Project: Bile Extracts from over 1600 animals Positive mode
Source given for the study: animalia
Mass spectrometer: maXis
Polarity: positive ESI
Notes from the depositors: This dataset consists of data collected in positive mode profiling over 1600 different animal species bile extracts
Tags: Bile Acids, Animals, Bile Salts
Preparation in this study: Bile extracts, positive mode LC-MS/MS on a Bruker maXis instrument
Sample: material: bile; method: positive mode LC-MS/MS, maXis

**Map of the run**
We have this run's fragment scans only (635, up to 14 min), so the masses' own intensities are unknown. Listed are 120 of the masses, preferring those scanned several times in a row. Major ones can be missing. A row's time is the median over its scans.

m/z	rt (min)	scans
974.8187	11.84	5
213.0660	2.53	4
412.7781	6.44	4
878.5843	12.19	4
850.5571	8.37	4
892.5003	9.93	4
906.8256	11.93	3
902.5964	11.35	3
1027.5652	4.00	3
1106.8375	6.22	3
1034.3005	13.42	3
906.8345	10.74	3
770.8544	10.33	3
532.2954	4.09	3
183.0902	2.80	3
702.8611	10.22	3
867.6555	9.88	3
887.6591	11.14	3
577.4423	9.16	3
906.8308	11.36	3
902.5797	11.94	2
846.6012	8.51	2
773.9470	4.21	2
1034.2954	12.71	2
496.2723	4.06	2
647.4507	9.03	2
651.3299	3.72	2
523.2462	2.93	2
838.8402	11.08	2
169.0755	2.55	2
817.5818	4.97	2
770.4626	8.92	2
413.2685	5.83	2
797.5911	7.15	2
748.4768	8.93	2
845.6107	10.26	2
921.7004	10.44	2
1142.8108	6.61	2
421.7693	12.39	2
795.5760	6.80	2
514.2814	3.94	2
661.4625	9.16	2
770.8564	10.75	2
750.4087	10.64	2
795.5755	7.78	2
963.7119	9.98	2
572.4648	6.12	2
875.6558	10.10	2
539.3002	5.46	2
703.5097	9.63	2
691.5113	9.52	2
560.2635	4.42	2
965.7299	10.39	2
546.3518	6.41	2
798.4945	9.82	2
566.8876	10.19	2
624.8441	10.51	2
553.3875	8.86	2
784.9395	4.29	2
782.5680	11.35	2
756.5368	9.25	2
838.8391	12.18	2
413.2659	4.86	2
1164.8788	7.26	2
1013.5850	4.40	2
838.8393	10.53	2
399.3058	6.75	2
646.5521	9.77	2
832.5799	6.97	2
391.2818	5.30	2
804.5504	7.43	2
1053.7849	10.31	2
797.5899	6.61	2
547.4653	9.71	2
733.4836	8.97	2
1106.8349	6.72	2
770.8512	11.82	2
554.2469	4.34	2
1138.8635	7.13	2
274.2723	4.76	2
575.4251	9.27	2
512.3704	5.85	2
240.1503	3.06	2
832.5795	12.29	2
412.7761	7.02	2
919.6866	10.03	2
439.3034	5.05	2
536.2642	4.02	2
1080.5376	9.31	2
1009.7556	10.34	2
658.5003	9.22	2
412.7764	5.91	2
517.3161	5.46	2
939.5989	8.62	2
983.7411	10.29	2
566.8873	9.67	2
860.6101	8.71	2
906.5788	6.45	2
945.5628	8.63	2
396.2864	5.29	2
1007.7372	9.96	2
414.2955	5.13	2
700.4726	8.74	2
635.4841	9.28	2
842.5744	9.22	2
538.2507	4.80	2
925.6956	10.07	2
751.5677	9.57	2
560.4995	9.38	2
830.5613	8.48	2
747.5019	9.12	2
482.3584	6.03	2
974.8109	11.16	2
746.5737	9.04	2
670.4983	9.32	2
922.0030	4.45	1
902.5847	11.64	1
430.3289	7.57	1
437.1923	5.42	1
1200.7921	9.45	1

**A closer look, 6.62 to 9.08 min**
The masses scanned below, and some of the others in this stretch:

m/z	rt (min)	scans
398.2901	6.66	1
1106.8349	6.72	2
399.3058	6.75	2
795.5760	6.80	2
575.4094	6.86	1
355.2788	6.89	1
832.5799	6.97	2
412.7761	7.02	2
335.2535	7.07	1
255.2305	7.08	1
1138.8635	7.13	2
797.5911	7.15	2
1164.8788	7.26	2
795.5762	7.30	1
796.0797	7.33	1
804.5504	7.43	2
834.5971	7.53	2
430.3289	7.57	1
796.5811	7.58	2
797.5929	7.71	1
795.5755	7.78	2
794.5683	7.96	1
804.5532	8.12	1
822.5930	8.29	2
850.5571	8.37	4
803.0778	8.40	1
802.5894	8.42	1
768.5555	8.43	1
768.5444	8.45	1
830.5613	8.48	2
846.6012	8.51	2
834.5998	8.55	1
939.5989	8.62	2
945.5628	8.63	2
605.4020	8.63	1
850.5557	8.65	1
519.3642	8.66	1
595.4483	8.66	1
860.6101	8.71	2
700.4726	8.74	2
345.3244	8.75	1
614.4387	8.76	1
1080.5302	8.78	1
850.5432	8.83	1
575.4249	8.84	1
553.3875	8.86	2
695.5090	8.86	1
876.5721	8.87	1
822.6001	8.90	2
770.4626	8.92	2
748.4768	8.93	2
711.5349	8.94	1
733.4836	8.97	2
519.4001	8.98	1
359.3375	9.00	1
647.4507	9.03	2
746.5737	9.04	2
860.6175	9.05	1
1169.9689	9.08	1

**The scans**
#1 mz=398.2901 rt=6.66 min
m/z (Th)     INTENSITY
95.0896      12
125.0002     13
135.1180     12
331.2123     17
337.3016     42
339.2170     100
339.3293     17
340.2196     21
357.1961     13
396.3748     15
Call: Mass differences fit C3H9N to 339.2170. Low-mass fragments fit 135.1180 C10H15+.

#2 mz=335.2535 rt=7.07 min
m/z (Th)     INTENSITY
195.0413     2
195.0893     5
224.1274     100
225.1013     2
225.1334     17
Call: The ion is C19H36NaO3+. Another ion of the same compound would help confirm this. Much of the strong signal is not assigned to this ion.

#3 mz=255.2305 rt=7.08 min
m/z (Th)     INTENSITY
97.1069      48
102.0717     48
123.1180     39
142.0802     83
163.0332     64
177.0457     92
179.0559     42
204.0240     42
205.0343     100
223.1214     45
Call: The ion is C16H31O2+. A better scan would help confirm this. Much of the strong signal is not assigned to this ion.

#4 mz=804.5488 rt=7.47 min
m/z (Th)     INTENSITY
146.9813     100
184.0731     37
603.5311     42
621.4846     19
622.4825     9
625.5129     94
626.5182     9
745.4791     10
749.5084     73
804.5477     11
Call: Tentative composition C46H79NO8P+. Likely class: Glycerophospholipids. A better scan would help confirm this.
Peak formulas, by exact mass:
- 184.0731 C5H15NO4P+
- 745.4791 C43H70O8P+ (loss of C3H9N)
- 749.5084 C43H74O8P+ (loss of C3H5N)
- 804.5477 C46H79NO8P+ (precursor)

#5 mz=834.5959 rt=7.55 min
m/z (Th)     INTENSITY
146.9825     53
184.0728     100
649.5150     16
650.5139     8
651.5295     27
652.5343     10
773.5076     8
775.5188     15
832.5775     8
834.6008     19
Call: Likely the lipid PC 40:6 (C48H84NO8P, [M+H]+). A better scan would help confirm this.
Peak formulas, by exact mass:
- 184.0728 C5H15NO4P+
- 834.6008 C48H85NO8P+ (precursor)

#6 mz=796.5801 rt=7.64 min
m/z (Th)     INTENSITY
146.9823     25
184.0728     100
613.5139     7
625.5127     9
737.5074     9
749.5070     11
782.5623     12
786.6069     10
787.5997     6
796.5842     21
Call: Ion C45H83NO8P+, likely [M+H]+ of C45H82NO8P; structure open.
Peak formulas, by exact mass:
- 184.0728 C5H15NO4P+
- 625.5127 C34H74O7P+
- 737.5074 C42H74O8P+ (loss of C3H9N)
- 782.5623 C44H81NO8P+ (loss of CH2)
- 796.5842 C45H83NO8P+ (precursor)

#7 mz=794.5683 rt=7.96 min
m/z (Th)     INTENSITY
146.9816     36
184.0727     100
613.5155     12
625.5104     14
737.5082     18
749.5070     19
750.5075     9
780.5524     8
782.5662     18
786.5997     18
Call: Ion C45H81NO8P+, likely [M+H]+ of C45H80NO8P; structure open. Likely class: Glycerophospholipids. A better scan would help confirm this.
Peak formulas, by exact mass:
- 184.0727 C5H15NO4P+
- 737.5082 C42H74O8P+ (loss of C3H7N)
- 749.5070 C43H74O8P+ (loss of C2H7N)
- 780.5524 C44H79NO8P+ (loss of CH2)

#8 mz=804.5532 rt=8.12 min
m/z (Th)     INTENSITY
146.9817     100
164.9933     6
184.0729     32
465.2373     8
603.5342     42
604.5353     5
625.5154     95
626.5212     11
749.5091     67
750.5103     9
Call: Tentative composition C44H80NNaO8P+.
Peak formulas, by exact mass:
- 146.9817 C2H5NaO4P+

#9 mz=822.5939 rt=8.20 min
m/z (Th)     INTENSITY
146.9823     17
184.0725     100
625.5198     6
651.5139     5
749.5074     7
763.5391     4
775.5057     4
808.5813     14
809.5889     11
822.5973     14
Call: Ion C47H85NO8P+, likely [M+H]+ of C47H84NO8P; structure open. Likely class: Glycerophospholipids.
Peak formulas, by exact mass:
- 184.0725 C5H15NO4P+
- 749.5074 C43H74O8P+ (loss of C4H11N)
- 808.5813 C46H83NO8P+ (loss of CH2)
- 822.5973 C47H85NO8P+ (precursor)

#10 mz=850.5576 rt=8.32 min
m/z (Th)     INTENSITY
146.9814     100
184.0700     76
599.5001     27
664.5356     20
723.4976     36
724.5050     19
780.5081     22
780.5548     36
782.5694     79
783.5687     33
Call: Tentative composition C47H81NO10P+.

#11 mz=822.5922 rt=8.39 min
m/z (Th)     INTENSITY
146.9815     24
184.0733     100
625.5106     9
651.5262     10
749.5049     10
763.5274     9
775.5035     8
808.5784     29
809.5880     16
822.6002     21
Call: Tentative composition C47H85NO8P+.
Peak formulas, by exact mass:
- 184.0733 C5H15NO4P+
- 651.5262 C36H76O7P+
- 749.5049 C43H74O8P+ (loss of C4H11N)
- 763.5274 C44H76O8P+ (loss of C3H9N)
- 808.5784 C46H83NO8P+ (loss of CH2)
- 822.6002 C47H85NO8P+ (precursor)

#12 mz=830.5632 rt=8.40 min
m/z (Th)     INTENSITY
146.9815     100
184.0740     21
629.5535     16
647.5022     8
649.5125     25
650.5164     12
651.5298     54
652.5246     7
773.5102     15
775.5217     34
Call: Likely the lipid PC 38:5 (C46H82NO8P, [M+Na]+). A better scan would help confirm this.
Peak formulas, by exact mass:
- 146.9815 C2H5NaO4P+
- 773.5102 C43H75NaO8P+ (loss of C3H7N)

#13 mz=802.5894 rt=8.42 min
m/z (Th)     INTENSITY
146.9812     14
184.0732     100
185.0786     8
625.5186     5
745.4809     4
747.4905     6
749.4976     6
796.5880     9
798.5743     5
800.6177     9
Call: Likely the lipid PC 36:2;O (C44H84NO9P, [M+H]+). A better scan would help confirm this.
Peak formulas, by exact mass:
- 184.0732 C5H15NO4P+

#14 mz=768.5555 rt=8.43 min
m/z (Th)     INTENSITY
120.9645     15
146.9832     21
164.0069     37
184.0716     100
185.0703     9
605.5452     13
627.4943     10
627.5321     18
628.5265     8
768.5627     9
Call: Tentative composition C43H79NO8P+. Likely class: Glycerophospholipids. A better scan would help confirm this.
Peak formulas, by exact mass:
- 146.9832 C4H4O4P+
- 184.0716 C5H15NO4P+
- 627.5321 C41H71O4+

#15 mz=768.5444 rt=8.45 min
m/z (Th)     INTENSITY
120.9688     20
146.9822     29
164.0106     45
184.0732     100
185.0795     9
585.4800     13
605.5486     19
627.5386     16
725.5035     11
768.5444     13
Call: Tentative composition C43H79NO8P+. A better scan would help confirm this.
Peak formulas, by exact mass:
- 120.9688 C2H2O4P+
- 164.0106 C4H7NO4P+
- 184.0732 C5H15NO4P+
- 185.0795 C9H13O4+
- 605.5486 C39H73O4+
- 627.5386 C41H71O4+
- 768.5444 C43H79NO8P+ (precursor)

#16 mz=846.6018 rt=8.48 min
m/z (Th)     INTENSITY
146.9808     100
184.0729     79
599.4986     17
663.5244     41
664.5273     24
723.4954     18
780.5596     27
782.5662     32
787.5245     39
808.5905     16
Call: Tentative composition C47H86NNaO8P+.
Peak formulas, by exact mass:
- 146.9808 C2H5NaO4P+
- 787.5245 C44H77NaO8P+ (loss of C3H9N)
- 808.5905 C46H83NO8P+ (loss of CH3Na)

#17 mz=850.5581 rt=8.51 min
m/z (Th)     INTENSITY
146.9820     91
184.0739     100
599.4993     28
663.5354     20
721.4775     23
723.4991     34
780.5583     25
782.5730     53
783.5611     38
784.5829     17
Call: Tentative composition C45H82NNaO10P+. Another ion of the same compound would help confirm this.
Peak formulas, by exact mass:
- 146.9820 C2H5NaO4P+

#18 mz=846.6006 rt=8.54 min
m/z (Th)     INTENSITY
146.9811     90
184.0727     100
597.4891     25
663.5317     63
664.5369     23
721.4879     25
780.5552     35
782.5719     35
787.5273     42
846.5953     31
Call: Tentative composition C49H85NO8P+.
Peak formulas, by exact mass:
- 184.0727 C5H15NO4P+
- 780.5552 C44H79NO8P+ (loss of C5H6)
- 782.5719 C44H81NO8P+ (loss of C5H4)
- 787.5273 C46H76O8P+ (loss of C3H9N)
- 846.5953 C49H85NO8P+ (precursor)

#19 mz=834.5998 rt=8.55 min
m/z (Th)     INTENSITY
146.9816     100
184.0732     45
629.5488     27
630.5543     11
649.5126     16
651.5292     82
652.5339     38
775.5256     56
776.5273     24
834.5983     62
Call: Tentative composition C46H86NNaO8P+. Likely class: Glycerophospholipids.
Peak formulas, by exact mass:
- 146.9816 C2H5NaO4P+
- 775.5256 C43H77NaO8P+ (loss of C3H9N)
- 834.5983 C46H86NNaO8P+ (precursor)

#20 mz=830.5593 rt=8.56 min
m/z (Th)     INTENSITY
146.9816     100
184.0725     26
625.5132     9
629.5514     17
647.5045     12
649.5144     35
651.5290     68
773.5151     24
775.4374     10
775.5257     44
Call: Likely the lipid PC 38:5 (C46H82NO8P, [M+Na]+). A better scan would help confirm this.
Peak formulas, by exact mass:
- 146.9816 C2H5NaO4P+
- 773.5151 C43H75NaO8P+ (loss of C3H7N)

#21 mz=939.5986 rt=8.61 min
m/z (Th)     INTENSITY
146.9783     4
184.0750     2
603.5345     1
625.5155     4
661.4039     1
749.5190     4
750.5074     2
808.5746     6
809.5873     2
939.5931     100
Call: Tentatively the lipid PI 42:6 (C51H87O13P, [M+H]+). A better scan would help confirm this.
Peak formulas, by exact mass:
- 603.5345 C39H71O4+
- 661.4039 C34H62O10P+
- 939.5931 C51H88O13P+ (precursor)

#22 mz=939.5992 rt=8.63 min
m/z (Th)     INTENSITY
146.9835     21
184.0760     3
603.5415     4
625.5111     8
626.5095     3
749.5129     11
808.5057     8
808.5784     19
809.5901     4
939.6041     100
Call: Tentatively the lipid PI 42:6 (C51H87O13P, [M+H]+). A better scan would help confirm this.
Peak formulas, by exact mass:
- 146.9835 C4H4O4P+
- 939.6041 C51H88O13P+ (precursor)

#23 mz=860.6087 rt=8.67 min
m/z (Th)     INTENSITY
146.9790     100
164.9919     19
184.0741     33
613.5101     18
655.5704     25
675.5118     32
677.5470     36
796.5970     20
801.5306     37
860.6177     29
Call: Tentative composition C50H87NO8P+.

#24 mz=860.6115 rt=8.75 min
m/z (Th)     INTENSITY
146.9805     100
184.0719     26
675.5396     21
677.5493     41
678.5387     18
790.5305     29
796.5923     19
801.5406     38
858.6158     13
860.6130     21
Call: Tentative composition C50H87NO8P+. Likely class: Glycerophospholipids.
Peak formulas, by exact mass:
- 184.0719 C5H15NO4P+
- 675.5396 C45H71O4+
- 790.5305 C45H77NO8P+ (loss of C5H10)
- 796.5923 C45H83NO8P+ (loss of C5H4)
- 801.5406 C47H78O8P+ (loss of C3H9N)
- 860.6130 C50H87NO8P+ (precursor)

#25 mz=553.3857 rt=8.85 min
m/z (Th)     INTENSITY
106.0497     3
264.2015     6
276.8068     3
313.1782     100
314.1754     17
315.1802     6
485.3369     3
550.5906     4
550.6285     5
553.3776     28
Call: Likely CCCCCCCCCCCCOC(=O)CCSCCC(=O)OCCCCCCC(O)CCCCC or a close isomer (C30H58O5S, [M+Na]+). Likely class: Carboxylic acids and derivatives. Another ion of the same compound would help confirm this.
Peak formulas, by exact mass:
- 313.1782 C15H30NaO3S+

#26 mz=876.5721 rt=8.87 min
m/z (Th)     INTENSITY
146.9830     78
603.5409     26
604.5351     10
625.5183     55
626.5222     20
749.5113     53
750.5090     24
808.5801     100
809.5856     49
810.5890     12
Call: Tentative composition C47H84NNaO10P+. Another ion of the same compound would help confirm this.

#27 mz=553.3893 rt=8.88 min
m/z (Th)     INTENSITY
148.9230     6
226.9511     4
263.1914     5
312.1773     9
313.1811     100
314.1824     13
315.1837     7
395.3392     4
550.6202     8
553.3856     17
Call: Tentative composition C30H58NaO5S+.
Chance of each structure for C30H58O5S [M+Na]+:
- 0.37 Didodecyl 3,3'-sulphinylbispropionate, CCCCCCCCCCCCOC(=O)CC[S+]([O-])CCC(=O)OCCCCCCCCCCCC
- 0.63 other

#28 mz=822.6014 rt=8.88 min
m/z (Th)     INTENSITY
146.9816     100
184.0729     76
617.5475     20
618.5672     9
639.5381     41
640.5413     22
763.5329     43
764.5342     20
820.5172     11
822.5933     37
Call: Tentative composition C47H85NO8P+. Likely class: Glycerophospholipids.
Peak formulas, by exact mass:
- 184.0729 C5H15NO4P+
- 639.5381 C42H71O4+
- 763.5329 C44H76O8P+ (loss of C3H9N)
- 822.5933 C47H85NO8P+ (precursor)

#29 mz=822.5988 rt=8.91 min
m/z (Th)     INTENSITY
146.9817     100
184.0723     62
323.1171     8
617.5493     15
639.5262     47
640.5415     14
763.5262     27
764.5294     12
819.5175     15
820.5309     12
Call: Tentative composition C47H85NO8P+. Likely class: Glycerophospholipids.
Peak formulas, by exact mass:
- 184.0723 C5H15NO4P+
- 617.5493 C40H73O4+
- 763.5262 C44H76O8P+ (loss of C3H9N)

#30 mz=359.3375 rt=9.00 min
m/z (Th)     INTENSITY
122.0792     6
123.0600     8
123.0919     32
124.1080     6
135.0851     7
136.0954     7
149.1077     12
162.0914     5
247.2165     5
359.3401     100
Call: Low-mass fragments fit 136.0954 C5H14NO3+, 123.0919 C7H11N2+.

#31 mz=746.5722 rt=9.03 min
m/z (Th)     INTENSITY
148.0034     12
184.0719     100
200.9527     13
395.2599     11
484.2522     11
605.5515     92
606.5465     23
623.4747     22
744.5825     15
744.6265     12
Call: Tentative composition C41H81NO8P+. Likely class: Glycerophospholipids.
Peak formulas, by exact mass:
- 184.0719 C5H15NO4P+
- 395.2599 C26H35O3+
- 605.5515 C39H73O4+
- 606.5465 C38H72NO4+

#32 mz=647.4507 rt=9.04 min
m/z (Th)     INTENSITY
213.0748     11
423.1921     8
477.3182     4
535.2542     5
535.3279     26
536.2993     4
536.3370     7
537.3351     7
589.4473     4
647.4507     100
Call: Candidate ion formulas, none certain: C38H63O8+, score 0.12.

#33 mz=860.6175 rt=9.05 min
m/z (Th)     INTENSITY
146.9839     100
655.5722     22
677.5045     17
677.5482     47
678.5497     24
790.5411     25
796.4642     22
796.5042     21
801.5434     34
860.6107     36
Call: Tentatively the lipid PC 42:7 (C50H86NO8P, [M+H]+). A better scan would help confirm this.
Peak formulas, by exact mass:
- 146.9839 C4H4O4P+
- 790.5411 C45H77NO8P+ (loss of C5H10)
- 801.5434 C47H78O8P+ (loss of C3H9N)
- 860.6107 C50H87NO8P+ (precursor)

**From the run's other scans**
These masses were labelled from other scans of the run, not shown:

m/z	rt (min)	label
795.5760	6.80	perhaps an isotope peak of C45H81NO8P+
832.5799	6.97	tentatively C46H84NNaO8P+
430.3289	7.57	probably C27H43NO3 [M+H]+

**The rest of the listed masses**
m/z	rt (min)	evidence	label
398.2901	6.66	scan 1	not assigned
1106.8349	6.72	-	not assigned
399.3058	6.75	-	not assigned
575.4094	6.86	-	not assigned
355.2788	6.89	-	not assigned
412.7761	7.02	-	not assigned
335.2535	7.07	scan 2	probably C19H36NaO3+ (the spectrum may be mixed)
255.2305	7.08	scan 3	probably C16H31O2+ (the spectrum may be mixed)
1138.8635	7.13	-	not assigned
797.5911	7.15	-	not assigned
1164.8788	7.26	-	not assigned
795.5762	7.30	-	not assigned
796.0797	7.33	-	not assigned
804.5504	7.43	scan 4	tentatively C46H79NO8P+
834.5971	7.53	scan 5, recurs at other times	likely PC 40:6, C48H84NO8P [M+H]+ (perhaps background, or a peak's tail)
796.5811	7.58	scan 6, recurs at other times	probably C45H82NO8P [M+H]+ (perhaps background, or a peak's tail)
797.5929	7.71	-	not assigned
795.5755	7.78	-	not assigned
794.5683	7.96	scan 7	probably C45H80NO8P [M+H]+
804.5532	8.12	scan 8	tentatively C44H80NNaO8P+
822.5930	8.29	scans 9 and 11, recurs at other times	probably C47H84NO8P [M+H]+ (perhaps background, or a peak's tail)
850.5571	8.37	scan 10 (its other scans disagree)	tentatively C47H81NO10P+
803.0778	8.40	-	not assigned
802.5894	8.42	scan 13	likely PC 36:2;O, C44H84NO9P [M+H]+
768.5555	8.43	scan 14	tentatively C43H79NO8P+
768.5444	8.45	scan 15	tentatively C43H79NO8P+
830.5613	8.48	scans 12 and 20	likely PC 38:5, C46H82NO8P [M+Na]+
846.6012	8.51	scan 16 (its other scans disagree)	tentatively C47H86NNaO8P+
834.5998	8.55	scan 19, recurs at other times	tentatively C46H86NNaO8P+ (perhaps background, or a peak's tail)
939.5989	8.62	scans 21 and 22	tentatively PI 42:6, C51H87O13P [M+H]+
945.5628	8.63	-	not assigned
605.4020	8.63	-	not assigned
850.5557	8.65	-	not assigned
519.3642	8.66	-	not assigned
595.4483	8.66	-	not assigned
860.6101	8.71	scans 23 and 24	tentatively C50H87NO8P+
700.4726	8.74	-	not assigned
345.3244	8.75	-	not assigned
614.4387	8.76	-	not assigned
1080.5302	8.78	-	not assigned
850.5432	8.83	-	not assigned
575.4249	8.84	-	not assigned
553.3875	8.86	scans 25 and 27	likely CCCCCCCCCCCCOC(=O)CCSCCC(=O)OCCCCCCC(O)CCCCC or an isomer, C30H58O5S [M+Na]+, usually a lab contaminant
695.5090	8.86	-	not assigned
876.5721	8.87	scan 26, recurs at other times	tentatively C47H84NNaO10P+ (perhaps background, or a peak's tail)
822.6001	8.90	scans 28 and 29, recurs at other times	tentatively C47H85NO8P+ (perhaps background, or a peak's tail)
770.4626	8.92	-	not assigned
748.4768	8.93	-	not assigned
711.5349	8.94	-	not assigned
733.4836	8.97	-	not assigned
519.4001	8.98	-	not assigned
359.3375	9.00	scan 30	not assigned
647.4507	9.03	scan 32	not assigned
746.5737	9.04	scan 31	tentatively C41H81NO8P+
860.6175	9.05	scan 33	tentatively PC 42:7, C50H86NO8P [M+H]+
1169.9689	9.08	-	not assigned